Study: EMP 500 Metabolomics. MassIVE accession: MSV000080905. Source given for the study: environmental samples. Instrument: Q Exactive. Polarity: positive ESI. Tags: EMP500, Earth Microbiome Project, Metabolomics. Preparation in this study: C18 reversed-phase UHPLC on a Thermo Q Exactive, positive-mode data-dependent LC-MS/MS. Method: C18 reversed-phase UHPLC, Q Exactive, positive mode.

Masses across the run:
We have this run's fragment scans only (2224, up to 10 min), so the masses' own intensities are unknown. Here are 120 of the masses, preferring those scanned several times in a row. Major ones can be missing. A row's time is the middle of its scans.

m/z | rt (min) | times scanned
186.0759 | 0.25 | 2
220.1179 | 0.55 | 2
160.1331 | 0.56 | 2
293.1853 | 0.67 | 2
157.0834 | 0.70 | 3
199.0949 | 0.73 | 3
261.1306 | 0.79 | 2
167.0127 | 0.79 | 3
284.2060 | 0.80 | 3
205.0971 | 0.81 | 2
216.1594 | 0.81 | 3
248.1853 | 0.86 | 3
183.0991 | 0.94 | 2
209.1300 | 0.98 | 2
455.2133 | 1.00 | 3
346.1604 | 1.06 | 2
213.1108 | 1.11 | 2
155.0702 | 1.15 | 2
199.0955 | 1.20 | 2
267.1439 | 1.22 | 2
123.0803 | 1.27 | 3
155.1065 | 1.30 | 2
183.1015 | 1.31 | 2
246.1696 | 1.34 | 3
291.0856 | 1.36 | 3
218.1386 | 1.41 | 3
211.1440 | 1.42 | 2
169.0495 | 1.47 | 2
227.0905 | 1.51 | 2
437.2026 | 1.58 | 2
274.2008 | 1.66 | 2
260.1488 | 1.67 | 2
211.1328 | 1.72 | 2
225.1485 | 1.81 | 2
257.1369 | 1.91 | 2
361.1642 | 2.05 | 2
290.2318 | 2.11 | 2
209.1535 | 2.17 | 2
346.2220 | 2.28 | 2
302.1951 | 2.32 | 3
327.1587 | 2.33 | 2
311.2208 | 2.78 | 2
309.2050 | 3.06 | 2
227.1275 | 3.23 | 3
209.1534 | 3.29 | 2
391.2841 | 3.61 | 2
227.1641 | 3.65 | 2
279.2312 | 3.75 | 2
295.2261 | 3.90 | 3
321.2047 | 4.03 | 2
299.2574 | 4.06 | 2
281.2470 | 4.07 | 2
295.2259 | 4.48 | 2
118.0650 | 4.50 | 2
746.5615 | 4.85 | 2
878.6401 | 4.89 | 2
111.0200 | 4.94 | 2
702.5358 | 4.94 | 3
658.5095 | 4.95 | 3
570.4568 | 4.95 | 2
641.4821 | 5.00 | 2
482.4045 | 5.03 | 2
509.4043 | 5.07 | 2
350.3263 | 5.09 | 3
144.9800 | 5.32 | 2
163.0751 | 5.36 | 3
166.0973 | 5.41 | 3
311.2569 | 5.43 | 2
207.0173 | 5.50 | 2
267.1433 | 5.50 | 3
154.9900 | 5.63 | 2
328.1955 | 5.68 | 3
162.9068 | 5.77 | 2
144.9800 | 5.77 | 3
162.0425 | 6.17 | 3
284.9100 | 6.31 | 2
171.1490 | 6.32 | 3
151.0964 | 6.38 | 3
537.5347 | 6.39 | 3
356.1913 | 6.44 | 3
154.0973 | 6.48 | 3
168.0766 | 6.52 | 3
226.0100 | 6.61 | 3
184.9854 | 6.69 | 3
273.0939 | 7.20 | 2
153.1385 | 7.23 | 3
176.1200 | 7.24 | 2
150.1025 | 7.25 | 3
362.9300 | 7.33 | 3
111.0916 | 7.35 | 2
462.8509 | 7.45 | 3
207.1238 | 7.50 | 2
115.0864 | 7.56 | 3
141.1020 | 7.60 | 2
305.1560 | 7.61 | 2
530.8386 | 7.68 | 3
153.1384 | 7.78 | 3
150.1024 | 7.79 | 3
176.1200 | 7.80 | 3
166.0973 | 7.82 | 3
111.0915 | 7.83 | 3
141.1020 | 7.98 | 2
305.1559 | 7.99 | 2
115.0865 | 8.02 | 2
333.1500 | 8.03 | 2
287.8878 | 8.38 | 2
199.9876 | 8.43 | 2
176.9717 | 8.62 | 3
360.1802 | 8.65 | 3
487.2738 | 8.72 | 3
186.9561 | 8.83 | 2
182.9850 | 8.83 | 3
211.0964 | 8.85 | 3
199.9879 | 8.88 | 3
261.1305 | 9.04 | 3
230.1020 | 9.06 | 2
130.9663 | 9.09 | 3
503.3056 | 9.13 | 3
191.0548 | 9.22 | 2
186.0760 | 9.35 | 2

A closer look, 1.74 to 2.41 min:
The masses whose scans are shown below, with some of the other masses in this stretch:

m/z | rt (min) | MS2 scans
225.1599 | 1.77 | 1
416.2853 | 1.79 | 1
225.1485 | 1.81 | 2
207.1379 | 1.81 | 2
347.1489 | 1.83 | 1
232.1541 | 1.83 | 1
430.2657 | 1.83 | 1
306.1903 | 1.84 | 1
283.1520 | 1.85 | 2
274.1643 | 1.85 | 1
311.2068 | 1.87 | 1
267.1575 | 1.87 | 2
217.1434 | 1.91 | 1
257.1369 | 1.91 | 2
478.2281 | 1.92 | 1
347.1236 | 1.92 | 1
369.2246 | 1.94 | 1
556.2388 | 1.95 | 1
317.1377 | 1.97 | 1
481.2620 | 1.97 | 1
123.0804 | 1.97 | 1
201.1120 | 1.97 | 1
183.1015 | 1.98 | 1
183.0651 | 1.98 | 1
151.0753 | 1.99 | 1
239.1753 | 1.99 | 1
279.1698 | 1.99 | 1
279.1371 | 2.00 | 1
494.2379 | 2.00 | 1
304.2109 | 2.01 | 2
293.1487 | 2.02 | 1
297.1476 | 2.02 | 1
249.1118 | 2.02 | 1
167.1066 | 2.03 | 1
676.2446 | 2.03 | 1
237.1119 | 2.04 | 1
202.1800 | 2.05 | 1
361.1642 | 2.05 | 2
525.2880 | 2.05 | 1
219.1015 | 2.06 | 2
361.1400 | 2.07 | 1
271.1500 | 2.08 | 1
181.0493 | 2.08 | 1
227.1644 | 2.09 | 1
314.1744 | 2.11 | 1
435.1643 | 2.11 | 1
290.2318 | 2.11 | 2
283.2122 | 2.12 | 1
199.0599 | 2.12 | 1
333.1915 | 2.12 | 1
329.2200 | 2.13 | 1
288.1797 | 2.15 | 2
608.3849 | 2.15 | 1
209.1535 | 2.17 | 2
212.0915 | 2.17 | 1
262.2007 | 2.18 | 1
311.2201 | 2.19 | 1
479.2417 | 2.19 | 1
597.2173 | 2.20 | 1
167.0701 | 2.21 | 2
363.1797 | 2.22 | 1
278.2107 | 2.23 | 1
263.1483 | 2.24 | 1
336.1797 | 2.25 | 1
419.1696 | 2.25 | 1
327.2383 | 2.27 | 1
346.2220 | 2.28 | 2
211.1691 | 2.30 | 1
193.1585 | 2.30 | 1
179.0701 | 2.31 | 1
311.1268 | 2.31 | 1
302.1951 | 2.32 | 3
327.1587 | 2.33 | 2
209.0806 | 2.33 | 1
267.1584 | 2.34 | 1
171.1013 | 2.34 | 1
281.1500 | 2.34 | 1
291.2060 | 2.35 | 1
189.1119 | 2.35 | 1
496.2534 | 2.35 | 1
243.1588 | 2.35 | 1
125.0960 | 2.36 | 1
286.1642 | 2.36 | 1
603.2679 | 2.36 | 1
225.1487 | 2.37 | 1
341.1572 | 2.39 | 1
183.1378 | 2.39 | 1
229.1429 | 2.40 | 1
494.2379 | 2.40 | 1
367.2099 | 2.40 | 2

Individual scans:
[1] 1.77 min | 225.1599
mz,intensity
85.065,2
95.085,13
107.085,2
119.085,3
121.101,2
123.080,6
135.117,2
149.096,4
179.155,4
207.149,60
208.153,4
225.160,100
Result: C12H21N2O2+; most likely C12H20N2O2 as [M+H]+. No structure assigned.
Peak formulas, by exact mass: 95.085 C7H11+; 119.085 C9H11+; 123.080 C8H11O+; 149.096 C10H13O+ (C2H8N2O lost); 179.155 C11H19N2+ (CH2O2 lost); 207.149 C12H19N2O+ (H2O lost); 225.160 precursor

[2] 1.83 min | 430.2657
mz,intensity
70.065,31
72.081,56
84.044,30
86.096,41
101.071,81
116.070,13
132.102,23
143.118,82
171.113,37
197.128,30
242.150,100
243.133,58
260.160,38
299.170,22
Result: C19H36N5O6+; most likely C19H35N5O6 as [M+H]+. No structure assigned.
Peak formulas, by exact mass: 70.065 C4H8N+; 72.081 C4H10N+; 84.044 C4H6NO+; 86.096 C5H12N+; 101.071 C4H9N2O+; 116.070 C5H10NO2+; 132.102 C6H14NO2+; 143.118 C7H15N2O+; 171.113 C8H15N2O2+; 197.128 C10H17N2O2+; 242.150 C11H20N3O3+; 243.133 C11H19N2O4+; 260.160 C11H22N3O4+; 299.170 C13H23N4O4+

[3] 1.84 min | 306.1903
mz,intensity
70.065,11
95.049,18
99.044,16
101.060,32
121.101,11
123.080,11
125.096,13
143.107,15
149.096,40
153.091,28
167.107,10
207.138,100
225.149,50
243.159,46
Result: The ion is C14H28NO6+.
Peak formulas, by exact mass: 95.049 C6H7O+; 99.044 C5H7O2+; 101.060 C5H9O2+; 121.101 C9H13+; 123.080 C8H11O+; 125.096 C8H13O+; 143.107 C8H15O2+; 149.096 C10H13O+; 153.091 C9H13O2+; 167.107 C10H15O2+; 207.138 C13H19O2+; 225.149 C13H21O3+; 243.159 C13H23O4+ (CH5NO2 lost)

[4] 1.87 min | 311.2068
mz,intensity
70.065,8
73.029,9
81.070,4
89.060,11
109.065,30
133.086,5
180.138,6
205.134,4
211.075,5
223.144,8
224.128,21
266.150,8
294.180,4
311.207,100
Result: Tentative composition C15H27N4O3+.
Peak formulas, by exact mass: 70.065 C4H8N+; 73.029 C3H5O2+; 81.070 C6H9+; 109.065 C7H9O+; 180.138 C11H18NO+; 205.134 C12H17N2O+; 223.144 C12H19N2O2+ (C3H8N2O lost); 224.128 C12H18NO3+ (C3H9N3 lost); 266.150 C13H20N3O3+ (C2H7N lost); 294.180 C15H24N3O3+ (NH3 lost); 311.207 precursor

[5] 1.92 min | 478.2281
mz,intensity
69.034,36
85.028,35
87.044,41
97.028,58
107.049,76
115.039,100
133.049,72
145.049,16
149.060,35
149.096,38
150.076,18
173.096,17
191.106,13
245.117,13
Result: The ion is C21H36NO11+. Class: Fatty Acyls.
Peak formulas, by exact mass: 69.034 C4H5O+; 85.028 C4H5O2+; 87.044 C4H7O2+; 97.028 C5H5O2+; 107.049 C7H7O+; 115.039 C5H7O3+; 133.049 C5H9O4+; 145.049 C6H9O4+; 149.060 C9H9O2+; 149.096 C10H13O+; 150.076 C5H12NO4+; 173.096 C12H13O+; 191.106 C12H15O2+; 245.117 C15H17O3+

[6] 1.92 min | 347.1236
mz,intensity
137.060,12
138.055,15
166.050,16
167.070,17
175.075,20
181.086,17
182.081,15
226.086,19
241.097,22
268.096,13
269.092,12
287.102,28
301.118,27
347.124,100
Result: C17H19N2O6+; most likely C17H18N2O6 as [M+H]+. No structure assigned.
Ranked candidates for C17H18N2O6 [M+H]+: 11% Miraxanthin V, O=C(O)C1=CC(=CC=NCCc2ccc(O)c(O)c2)CC(C(=O)O)N1; 89% something else
Peak formulas, by exact mass: 137.060 C8H9O2+; 138.055 C7H8NO2+; 166.050 C8H8NO3+; 167.070 C9H11O3+; 175.075 C11H11O2+; 181.086 C10H13O3+; 182.081 C9H12NO3+; 226.086 C14H12NO2+; 241.097 C14H13N2O2+; 268.096 C16H14NO3+ (CH5NO3 lost); 269.092 C15H13N2O3+ (C2H6O3 lost); 287.102 C15H15N2O4+ (C2H4O2 lost); 301.118 C16H17N2O4+ (CH2O2 lost); 347.124 precursor

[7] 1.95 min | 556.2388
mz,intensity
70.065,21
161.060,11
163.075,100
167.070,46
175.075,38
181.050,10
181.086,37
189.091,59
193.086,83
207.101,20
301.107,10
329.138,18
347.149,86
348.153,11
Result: The ion is C26H38NO12+.
Peak formulas, by exact mass: 161.060 C10H9O2+; 163.075 C10H11O2+; 167.070 C9H11O3+; 175.075 C11H11O2+; 181.050 C9H9O4+; 181.086 C10H13O3+; 189.091 C12H13O2+; 193.086 C11H13O3+; 207.101 C12H15O3+; 301.107 C17H17O5+; 329.138 C19H21O5+; 347.149 C19H23O6+

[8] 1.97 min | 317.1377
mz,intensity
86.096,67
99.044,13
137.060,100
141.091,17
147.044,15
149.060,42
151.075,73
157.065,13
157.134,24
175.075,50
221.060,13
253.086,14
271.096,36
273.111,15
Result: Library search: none. Tentative formulas, best first: C12H22N4O4P+ 0.52. Top candidate: [M+H]+ of C12H21N4O4P. Under C12H22N4O4P+: fragments: 273.111 C10H18N4O3P+, 271.096 C10H16N4O3P+, 157.134 C8H17N2O+, 86.096 C5H12N+. Losses from the precursor: C2H6O to 271.096.

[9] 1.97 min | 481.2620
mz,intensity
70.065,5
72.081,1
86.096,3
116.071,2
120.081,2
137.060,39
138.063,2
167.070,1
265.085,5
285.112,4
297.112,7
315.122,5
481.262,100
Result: C21H38N4NaO7+; most likely C21H38N4O7 as [M+Na]+. No structure assigned. Another ion of the same compound would help confirm this.
Peak formulas, by exact mass: 70.065 C4H8N+; 86.096 C5H12N+; 116.071 C5H10NO2+; 120.081 C8H10N+; 137.060 C8H9O2+; 481.262 precursor

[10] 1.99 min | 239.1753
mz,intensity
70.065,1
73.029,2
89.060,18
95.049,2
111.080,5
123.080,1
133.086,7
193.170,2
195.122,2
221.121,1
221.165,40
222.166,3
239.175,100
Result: The ion is C13H23N2O2+.
Peak formulas, by exact mass: 73.029 C3H5O2+; 95.049 C6H7O+; 111.080 C7H11O+; 193.170 C12H21N2+ (CH2O2 lost); 221.165 C13H21N2O+ (H2O lost); 239.175 precursor

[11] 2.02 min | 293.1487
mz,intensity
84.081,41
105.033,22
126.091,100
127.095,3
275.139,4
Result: C15H21N2O4+; most likely C15H20N2O4 as [M+H]+. No structure assigned.
Ranked candidates for C15H20N2O4 [M+H]+: 25% 2-acetamido-6-benzamidohexanoic acid, CC(=O)NC(CCCCNC(=O)c1ccccc1)C(=O)O; 12% 6-acetamido-2-benzamidohexanoic acid, CC(=O)NCCCCC(NC(=O)c1ccccc1)C(=O)O (in silico); 63% something else
Peak formulas, by exact mass: 84.081 C5H10N+; 105.033 C7H5O+; 126.091 C7H12NO+; 275.139 C15H19N2O3+ (H2O lost)

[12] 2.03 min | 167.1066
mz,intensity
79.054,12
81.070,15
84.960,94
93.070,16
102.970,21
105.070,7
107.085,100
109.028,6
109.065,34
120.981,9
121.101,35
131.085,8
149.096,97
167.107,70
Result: The ion is C10H15O2+. Possibly formed in the source.
Peak formulas, by exact mass: 79.054 C6H7+ (C4H8O2 lost); 81.070 C6H9+ (C4H6O2 lost); 93.070 C7H9+ (C3H6O2 lost); 105.070 C8H9+ (C2H6O2 lost); 107.085 C8H11+ (C2H4O2 lost); 109.028 C6H5O2+ (C4H10 lost); 109.065 C7H9O+ (C3H6O lost); 121.101 C9H13+ (CH2O2 lost); 131.085 C10H11+ (2 H2O lost); 149.096 C10H13O+ (H2O lost); 167.107 precursor

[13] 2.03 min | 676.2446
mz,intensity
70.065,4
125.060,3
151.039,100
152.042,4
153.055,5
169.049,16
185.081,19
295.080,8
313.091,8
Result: C29H42NO17+; most likely C29H38O17 as [M+NH4]+. No structure assigned.
Peak formulas, by exact mass: 151.039 C8H7O3+; 153.055 C8H9O3+; 169.049 C8H9O4+; 185.081 C9H13O4+; 295.080 C14H15O7+; 313.091 C14H17O8+

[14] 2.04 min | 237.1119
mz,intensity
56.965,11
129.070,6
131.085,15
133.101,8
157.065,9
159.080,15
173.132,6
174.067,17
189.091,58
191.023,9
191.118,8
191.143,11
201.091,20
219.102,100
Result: The ion is C13H17O4+.
Peak formulas, by exact mass: 129.070 C10H9+; 131.085 C10H11+; 133.101 C10H13+; 157.065 C11H9O+; 159.080 C11H11O+ (C2H6O3 lost); 174.067 C11H10O2+•; 189.091 C12H13O2+ (CH4O2 lost); 201.091 C13H13O2+ (2 H2O lost); 219.102 C13H15O3+ (H2O lost)

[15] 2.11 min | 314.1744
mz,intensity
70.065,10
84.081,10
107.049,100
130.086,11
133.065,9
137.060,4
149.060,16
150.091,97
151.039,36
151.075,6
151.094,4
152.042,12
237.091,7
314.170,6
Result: The ion is C19H24NO3+.
Peak formulas, by exact mass: 70.065 C4H8N+; 84.081 C5H10N+; 107.049 C7H7O+; 130.086 C6H12NO2+; 133.065 C9H9O+; 149.060 C9H9O2+; 150.091 C9H12NO+; 151.039 C8H7O3+; 151.075 C9H11O2+; 237.091 C16H13O2+

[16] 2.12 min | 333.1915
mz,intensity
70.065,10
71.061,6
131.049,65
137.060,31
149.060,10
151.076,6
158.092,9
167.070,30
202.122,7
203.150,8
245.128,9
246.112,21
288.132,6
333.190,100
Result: Formula C17H24N4O3 ([M+H]+), rings plus double bonds: 8. No structure assigned.
Peak formulas, by exact mass: 70.065 C4H8N+; 71.061 C3H7N2+; 131.049 C9H7O+; 137.060 C8H9O2+; 149.060 C9H9O2+; 151.076 C9H11O2+; 158.092 C6H12N3O2+; 167.070 C9H11O3+; 202.122 C13H16NO+; 203.150 C8H19N4O2+; 245.128 C14H17N2O2+ (C3H8N2O lost); 246.112 C14H16NO3+ (C3H9N3 lost); 333.190 precursor

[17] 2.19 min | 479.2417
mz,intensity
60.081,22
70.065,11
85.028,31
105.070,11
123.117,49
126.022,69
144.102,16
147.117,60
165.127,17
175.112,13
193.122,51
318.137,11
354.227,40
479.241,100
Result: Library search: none. Tentative formulas, best first: C21H39N2O8S+ 0.55. Under C21H39N2O8S+: assigned ions: 354.227 C19H32NO5+, 318.137 C14H24NO5S+, 193.122 C12H17O2+, 175.112 C12H15O+, 165.127 C11H17O+, 147.117 C11H15+, 144.102 C7H14NO2+, 126.022 C2H8NO3S+, 123.117 C9H15+, 105.070 C8H9+, 85.028 C4H5O2+, 70.065 C4H8N+, 60.081 C3H10N+.

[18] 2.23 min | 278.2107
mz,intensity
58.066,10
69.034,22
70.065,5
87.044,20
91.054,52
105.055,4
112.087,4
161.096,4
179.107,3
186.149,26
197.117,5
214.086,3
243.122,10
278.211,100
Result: C17H28NO2+; most likely C17H27NO2 as [M+H]+. No structure assigned.
Peak formulas, by exact mass: 58.066 C3H8N+; 69.034 C4H5O+; 70.065 C4H8N+; 87.044 C4H7O2+; 91.054 C7H7+; 161.096 C11H13O+; 179.107 C11H15O2+ (C6H13N lost); 186.149 C10H20NO2+ (C7H8 lost); 278.211 precursor

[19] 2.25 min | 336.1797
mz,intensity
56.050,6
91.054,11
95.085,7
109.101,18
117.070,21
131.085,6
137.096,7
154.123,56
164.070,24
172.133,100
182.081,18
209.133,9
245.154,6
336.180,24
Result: The ion is C18H26NO5+.
Peak formulas, by exact mass: 56.050 C3H6N+; 91.054 C7H7+; 95.085 C7H11+; 109.101 C8H13+; 117.070 C9H9+; 131.085 C10H11+; 137.096 C9H13O+; 154.123 C9H16NO+; 164.070 C9H10NO2+; 172.133 C9H18NO2+; 182.081 C9H12NO3+; 209.133 C16H17+; 245.154 C16H21O2+ (C2H5NO3 lost); 336.180 precursor

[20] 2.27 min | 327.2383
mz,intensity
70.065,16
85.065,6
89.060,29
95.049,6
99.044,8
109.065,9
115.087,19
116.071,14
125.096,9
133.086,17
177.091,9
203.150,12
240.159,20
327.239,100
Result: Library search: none. No confident formula. By mass alone: 125.096 C8H13O+, 116.071 C5H10NO2+, 115.087 C5H11N2O+, 109.065 C7H9O+, 99.044 C5H7O2+, 95.049 C6H7O+, 89.060 C4H9O2+, 85.065 C5H9O+, 70.065 C4H8N+. Often a marker: 89.060 (polyethylene glycol unit), 70.065 (proline immonium); isomers are possible.

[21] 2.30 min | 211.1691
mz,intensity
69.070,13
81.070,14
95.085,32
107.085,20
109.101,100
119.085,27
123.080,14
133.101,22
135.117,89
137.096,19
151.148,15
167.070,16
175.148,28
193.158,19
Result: The ion is C13H23O2+.
Peak formulas, by exact mass: 69.070 C5H9+; 81.070 C6H9+; 95.085 C7H11+; 107.085 C8H11+; 109.101 C8H13+; 123.080 C8H11O+ (C5H12O lost); 133.101 C10H13+; 135.117 C10H15+ (C3H8O2 lost); 137.096 C9H13O+ (C4H10O lost); 151.148 C11H19+ (C2H4O2 lost); 175.148 C13H19+ (2 H2O lost); 193.158 C13H21O+ (H2O lost)

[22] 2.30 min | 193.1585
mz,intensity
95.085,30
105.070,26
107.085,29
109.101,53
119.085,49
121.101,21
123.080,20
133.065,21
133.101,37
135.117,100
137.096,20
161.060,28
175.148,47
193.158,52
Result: The ion is C13H21O+.
Peak formulas, by exact mass: 95.085 C7H11+ (C6H10O lost); 105.070 C8H9+ (C5H12O lost); 107.085 C8H11+ (C5H10O lost); 109.101 C8H13+ (C5H8O lost); 119.085 C9H11+ (C4H10O lost); 121.101 C9H13+ (C4H8O lost); 123.080 C8H11O+ (C5H10 lost); 133.101 C10H13+ (C3H8O lost); 135.117 C10H15+ (C3H6O lost); 137.096 C9H13O+ (C4H8 lost); 175.148 C13H19+ (H2O lost); 193.158 precursor

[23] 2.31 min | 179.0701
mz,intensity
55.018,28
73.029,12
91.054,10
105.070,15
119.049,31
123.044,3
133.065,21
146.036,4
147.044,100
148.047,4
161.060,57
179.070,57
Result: [M+H]+, C10H10O3, COc1cc(C=CC=O)ccc1O, Coniferyl aldehyde [level 2].
Peak formulas, by exact mass: 55.018 C3H3O+; 91.054 C7H7+ benzyl/tropylium; 105.070 C8H9+ (C2H2O3 lost); 119.049 C8H7O+ (C2H4O2 lost); 123.044 C7H7O2+ (*c1ccc(O)c(OC)c1); 133.065 C9H9O+ (CH2O2 lost); 147.044 C9H7O2+ coumaroyl acylium; 161.060 C10H9O2+ (H2O lost); 179.070 precursor

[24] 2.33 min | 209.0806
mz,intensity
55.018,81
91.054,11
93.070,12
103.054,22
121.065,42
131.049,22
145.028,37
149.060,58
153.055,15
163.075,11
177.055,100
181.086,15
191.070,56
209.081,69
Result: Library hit: Sinapaldehyde; C11H12O4; [M+H]+; COc1cc(C=CC=O)cc(OC)c1O.
Peak formulas, by exact mass: 55.018 C3H3O+; 91.054 C7H7+ benzyl/tropylium; 93.070 C7H9+; 103.054 C8H7+; 121.065 C8H9O+ (C3H4O3 lost); 131.049 C9H7O+ (C2H6O3 lost); 145.028 C9H5O2+; 149.060 C9H9O2+ (C2H4O2 lost); 153.055 C8H9O3+ (*c1cc(OC)c(O)c(OC)c1); 177.055 C10H9O3+ feruloyl acylium; 191.070 C11H11O3+ (H2O lost); 209.081 precursor

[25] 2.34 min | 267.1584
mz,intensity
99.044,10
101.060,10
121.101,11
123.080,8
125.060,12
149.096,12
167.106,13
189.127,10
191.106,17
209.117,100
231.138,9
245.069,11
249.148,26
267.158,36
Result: The ion is C15H23O4+.
Peak formulas, by exact mass: 99.044 C5H7O2+; 101.060 C5H9O2+; 121.101 C9H13+; 123.080 C8H11O+; 125.060 C7H9O2+; 149.096 C10H13O+; 167.106 C10H15O2+; 189.127 C13H17O+ (C2H6O3 lost); 191.106 C12H15O2+ (C3H8O2 lost); 209.117 C12H17O3+ (C3H6O lost); 231.138 C15H19O2+ (2 H2O lost); 249.148 C15H21O3+ (H2O lost); 267.158 precursor

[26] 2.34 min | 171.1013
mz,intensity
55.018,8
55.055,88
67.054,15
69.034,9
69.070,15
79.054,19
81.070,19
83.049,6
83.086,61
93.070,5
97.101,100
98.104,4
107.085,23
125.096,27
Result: The ion is C9H15O3+. Class: Lactones.
Peak formulas, by exact mass: 55.018 C3H3O+; 55.055 C4H7+; 67.054 C5H7+; 69.034 C4H5O+; 69.070 C5H9+; 79.054 C6H7+ (C3H8O3 lost); 81.070 C6H9+ (C3H6O3 lost); 83.049 C5H7O+ (C4H8O2 lost); 83.086 C6H11+ (C3H4O3 lost); 93.070 C7H9+ (C2H6O3 lost); 97.101 C7H13+ (C2H2O3 lost); 107.085 C8H11+ (CH2O2 + H2O lost); 125.096 C8H13O+ (CH2O2 lost)

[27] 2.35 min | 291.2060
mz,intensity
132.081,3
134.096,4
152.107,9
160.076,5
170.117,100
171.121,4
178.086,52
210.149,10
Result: Tentative composition C17H27N2O2+.
Peak formulas, by exact mass: 152.107 C9H14NO+; 160.076 C10H10NO+; 170.117 C9H16NO2+; 178.086 C10H12NO2+; 210.149 C12H20NO2+ (C5H7N lost)

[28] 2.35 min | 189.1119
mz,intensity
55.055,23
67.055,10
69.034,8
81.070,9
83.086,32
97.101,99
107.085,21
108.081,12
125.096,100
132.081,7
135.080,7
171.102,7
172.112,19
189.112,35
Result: Level 2: Azelaic acid | C9H16O4 | [M+H]+ | OC(=O)CCCCCCCC(=O)O In shorthand, FA 9:1;O2.
Peak formulas, by exact mass: 55.055 C4H7+; 67.055 C5H7+; 69.034 C4H5O+; 81.070 C6H9+; 83.086 C6H11+; 97.101 C7H13+ (C2H4O4 lost); 107.085 C8H11+; 125.096 C8H13O+ (CH2O2 + H2O lost); 135.080 C9H11O+ (3 H2O lost); 171.102 C9H15O3+ (H2O lost); 189.112 precursor

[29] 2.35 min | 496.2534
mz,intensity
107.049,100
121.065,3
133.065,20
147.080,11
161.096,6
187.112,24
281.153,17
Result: [M+NH4]+ of C25H34O9; a weak lead is OCC1OC(OC(CCc2ccc(O)cc2)CC(O)CCc2ccc(O)cc2)C(O)C(O)C1O or something close to it.
Peak formulas, by exact mass: 107.049 C7H7O+; 133.065 C9H9O+; 147.080 C10H11O+; 161.096 C11H13O+; 187.112 C13H15O+

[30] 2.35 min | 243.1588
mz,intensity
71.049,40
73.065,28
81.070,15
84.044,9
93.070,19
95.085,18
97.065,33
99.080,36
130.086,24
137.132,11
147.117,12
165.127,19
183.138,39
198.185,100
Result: C13H23O4+; most likely C13H22O4 as [M+H]+. No structure assigned.
Peak formulas, by exact mass: 71.049 C4H7O+; 73.065 C4H9O+; 81.070 C6H9+; 93.070 C7H9+; 95.085 C7H11+; 97.065 C6H9O+; 99.080 C6H11O+; 137.132 C10H17+; 147.117 C11H15+; 165.127 C11H17O+ (C2H6O3 lost); 183.138 C11H19O2+ (C2H4O2 lost)

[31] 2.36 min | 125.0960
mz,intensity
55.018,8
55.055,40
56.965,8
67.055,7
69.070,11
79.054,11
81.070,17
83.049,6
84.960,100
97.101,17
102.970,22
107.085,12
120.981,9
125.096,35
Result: C8H13O+; most likely C8H12O as [M+H]+. No structure assigned.

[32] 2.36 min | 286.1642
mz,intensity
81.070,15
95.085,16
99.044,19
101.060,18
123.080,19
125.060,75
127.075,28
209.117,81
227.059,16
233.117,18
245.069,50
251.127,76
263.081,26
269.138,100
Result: The ion is C14H24NO5+.
Peak formulas, by exact mass: 81.070 C6H9+; 95.085 C7H11+; 99.044 C5H7O2+; 101.060 C5H9O2+; 123.080 C8H11O+; 125.060 C7H9O2+; 127.075 C7H11O2+; 209.117 C12H17O3+ (C2H7NO2 lost); 233.117 C14H17O3+ (2 H2O + NH3 lost); 251.127 C14H19O4+ (H2O + NH3 lost); 269.138 C14H21O5+ (NH3 lost)

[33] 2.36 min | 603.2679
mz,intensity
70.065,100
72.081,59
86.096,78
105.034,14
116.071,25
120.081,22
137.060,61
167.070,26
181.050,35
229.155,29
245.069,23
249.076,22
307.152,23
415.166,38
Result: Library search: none. No confident formula. By mass alone: 167.070 C9H11O3+, 137.060 C8H9O2+, 120.081 C8H10N+, 116.071 C5H10NO2+, 86.096 C5H12N+, 72.081 C4H10N+, 70.065 C4H8N+. Often a marker: 120.081 (phenylalanine immonium), 86.096 (leucine or isoleucine immonium), 70.065 (proline immonium); isomers are possible.

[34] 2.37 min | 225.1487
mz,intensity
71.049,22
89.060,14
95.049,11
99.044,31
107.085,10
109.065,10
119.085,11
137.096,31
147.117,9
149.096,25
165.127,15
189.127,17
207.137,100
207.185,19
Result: C13H21O3+; most likely C13H20O3 as [M+H]+. No structure assigned.
Peak formulas, by exact mass: 71.049 C4H7O+; 95.049 C6H7O+; 99.044 C5H7O2+; 107.085 C8H11+; 109.065 C7H9O+; 119.085 C9H11+; 137.096 C9H13O+ (C4H8O2 lost); 147.117 C11H15+ (C2H6O3 lost); 149.096 C10H13O+ (C3H8O2 lost); 165.127 C11H17O+ (C2H4O2 lost); 189.127 C13H17O+ (2 H2O lost)

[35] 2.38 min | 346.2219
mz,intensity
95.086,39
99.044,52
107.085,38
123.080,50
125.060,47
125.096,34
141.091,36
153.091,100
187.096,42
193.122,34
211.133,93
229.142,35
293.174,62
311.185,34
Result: C17H32NO6+; most likely C17H28O6 as [M+NH4]+. No structure assigned.
Peak formulas, by exact mass: 95.086 C7H11+; 99.044 C5H7O2+; 107.085 C8H11+; 123.080 C8H11O+; 125.060 C7H9O2+; 125.096 C8H13O+; 141.091 C8H13O2+; 153.091 C9H13O2+; 187.096 C9H15O4+; 211.133 C12H19O3+; 229.142 C12H21O4+; 293.174 C17H25O4+ (2 H2O + NH3 lost); 311.185 C17H27O5+ (H2O + NH3 lost)

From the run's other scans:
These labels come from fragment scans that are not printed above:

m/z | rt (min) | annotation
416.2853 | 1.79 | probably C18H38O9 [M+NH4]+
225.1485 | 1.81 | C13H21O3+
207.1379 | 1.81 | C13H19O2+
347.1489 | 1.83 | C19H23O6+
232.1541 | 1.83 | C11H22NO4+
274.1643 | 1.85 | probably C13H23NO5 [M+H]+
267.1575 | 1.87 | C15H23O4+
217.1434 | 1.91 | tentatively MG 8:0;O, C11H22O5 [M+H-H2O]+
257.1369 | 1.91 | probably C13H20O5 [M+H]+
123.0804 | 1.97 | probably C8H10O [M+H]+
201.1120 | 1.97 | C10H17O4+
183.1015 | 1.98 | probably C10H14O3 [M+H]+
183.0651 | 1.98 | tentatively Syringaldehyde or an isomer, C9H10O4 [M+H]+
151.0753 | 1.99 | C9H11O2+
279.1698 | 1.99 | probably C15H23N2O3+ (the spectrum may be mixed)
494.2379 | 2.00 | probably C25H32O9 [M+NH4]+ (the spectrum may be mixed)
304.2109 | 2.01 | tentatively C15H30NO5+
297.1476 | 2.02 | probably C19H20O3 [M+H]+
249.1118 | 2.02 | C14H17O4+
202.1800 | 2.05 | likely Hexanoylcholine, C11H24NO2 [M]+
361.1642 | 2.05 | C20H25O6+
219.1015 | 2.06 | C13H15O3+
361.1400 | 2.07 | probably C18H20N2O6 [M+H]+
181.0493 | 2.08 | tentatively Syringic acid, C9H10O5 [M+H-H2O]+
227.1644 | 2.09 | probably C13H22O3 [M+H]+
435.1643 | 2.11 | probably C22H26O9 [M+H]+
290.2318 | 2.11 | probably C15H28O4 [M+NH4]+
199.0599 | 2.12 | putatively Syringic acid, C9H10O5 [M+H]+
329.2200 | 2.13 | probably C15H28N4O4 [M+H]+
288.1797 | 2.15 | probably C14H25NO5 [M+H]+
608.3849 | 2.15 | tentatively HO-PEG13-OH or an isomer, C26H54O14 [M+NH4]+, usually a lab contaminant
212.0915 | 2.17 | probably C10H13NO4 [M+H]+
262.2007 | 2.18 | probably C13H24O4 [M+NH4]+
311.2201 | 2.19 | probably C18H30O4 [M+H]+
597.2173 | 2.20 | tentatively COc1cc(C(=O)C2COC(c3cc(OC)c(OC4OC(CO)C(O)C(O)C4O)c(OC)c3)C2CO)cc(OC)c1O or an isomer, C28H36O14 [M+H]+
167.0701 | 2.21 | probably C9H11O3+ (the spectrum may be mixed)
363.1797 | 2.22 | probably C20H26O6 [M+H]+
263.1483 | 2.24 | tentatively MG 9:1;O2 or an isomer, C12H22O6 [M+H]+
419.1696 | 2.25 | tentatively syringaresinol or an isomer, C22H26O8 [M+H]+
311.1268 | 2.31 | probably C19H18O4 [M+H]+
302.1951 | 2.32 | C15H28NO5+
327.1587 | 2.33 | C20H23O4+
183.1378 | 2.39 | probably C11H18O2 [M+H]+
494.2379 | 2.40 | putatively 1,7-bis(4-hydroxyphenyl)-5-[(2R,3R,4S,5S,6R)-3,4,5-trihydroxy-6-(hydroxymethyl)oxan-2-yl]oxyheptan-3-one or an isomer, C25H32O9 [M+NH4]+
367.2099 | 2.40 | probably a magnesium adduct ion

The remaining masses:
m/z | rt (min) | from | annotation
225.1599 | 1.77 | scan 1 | probably C12H20N2O2 [M+H]+
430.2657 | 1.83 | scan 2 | probably C19H35N5O6 [M+H]+
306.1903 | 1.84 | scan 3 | C14H28NO6+
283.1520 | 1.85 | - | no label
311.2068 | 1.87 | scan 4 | tentatively C15H27N4O3+
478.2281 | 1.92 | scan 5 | C21H36NO11+
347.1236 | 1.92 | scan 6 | probably C17H18N2O6 [M+H]+
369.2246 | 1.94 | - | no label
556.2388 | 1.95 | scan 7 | C26H38NO12+
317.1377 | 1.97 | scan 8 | no label
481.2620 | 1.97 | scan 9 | probably C21H38N4O7 [M+Na]+
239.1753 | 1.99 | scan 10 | C13H23N2O2+
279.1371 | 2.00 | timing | probably [M+H-H2O]+ of the molecule that gives 297.1476 (C19H20O3)
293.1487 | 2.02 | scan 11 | probably C15H20N2O4 [M+H]+
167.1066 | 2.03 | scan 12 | C10H15O2+
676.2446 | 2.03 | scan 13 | probably C29H38O17 [M+NH4]+
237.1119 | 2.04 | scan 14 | C13H17O4+
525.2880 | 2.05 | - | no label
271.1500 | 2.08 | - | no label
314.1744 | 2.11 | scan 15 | C19H24NO3+
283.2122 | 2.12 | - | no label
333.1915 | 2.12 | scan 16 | probably C17H24N4O3 [M+H]+
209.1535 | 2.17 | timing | probably [M+H-2H2O]+ of the molecule that gives 262.2007 (C13H24O4)
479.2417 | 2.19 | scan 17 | no label
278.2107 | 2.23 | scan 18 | probably C17H27NO2 [M+H]+
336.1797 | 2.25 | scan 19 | C18H26NO5+
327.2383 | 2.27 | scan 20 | no label
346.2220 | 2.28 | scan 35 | probably C17H28O6 [M+NH4]+
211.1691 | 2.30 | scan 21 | C13H23O2+
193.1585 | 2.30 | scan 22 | C13H21O+
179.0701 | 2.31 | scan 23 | putatively Coniferyl aldehyde, C10H10O3 [M+H]+
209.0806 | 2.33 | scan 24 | putatively Sinapaldehyde, C11H12O4 [M+H]+
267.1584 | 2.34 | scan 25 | C15H23O4+
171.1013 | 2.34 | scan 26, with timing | probably [M+H-H2O]+ of the molecule that gives 189.1119 (putatively Azelaic acid)
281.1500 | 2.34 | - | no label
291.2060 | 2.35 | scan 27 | tentatively C17H27N2O2+
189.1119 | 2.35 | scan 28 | putatively Azelaic acid, C9H16O4 [M+H]+
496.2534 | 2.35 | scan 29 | tentatively OCC1OC(OC(CCc2ccc(O)cc2)CC(O)CCc2ccc(O)cc2)C(O)C(O)C1O or an isomer, C25H34O9 [M+NH4]+
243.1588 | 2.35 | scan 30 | probably C13H22O4 [M+H]+
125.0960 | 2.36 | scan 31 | probably C8H12O [M+H]+
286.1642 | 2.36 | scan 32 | C14H24NO5+
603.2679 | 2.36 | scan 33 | no label
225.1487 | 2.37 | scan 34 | probably C13H20O3 [M+H]+
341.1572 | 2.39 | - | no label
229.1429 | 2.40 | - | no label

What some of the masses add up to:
- At 2.02 min, 2 masses probably come from one molecule, C19H20O3: 297.1476 [M+H]+ and 279.1371 [M+H-H2O]+.
- At 2.18 min, 2 masses probably come from one molecule, C13H24O4: 262.2007 [M+NH4]+ and 209.1535 [M+H-2H2O]+.
- At 2.35 min, 2 masses probably come from one molecule, putatively Azelaic acid (C9H16O4): 189.1119 [M+H]+ and 171.1013 [M+H-H2O]+.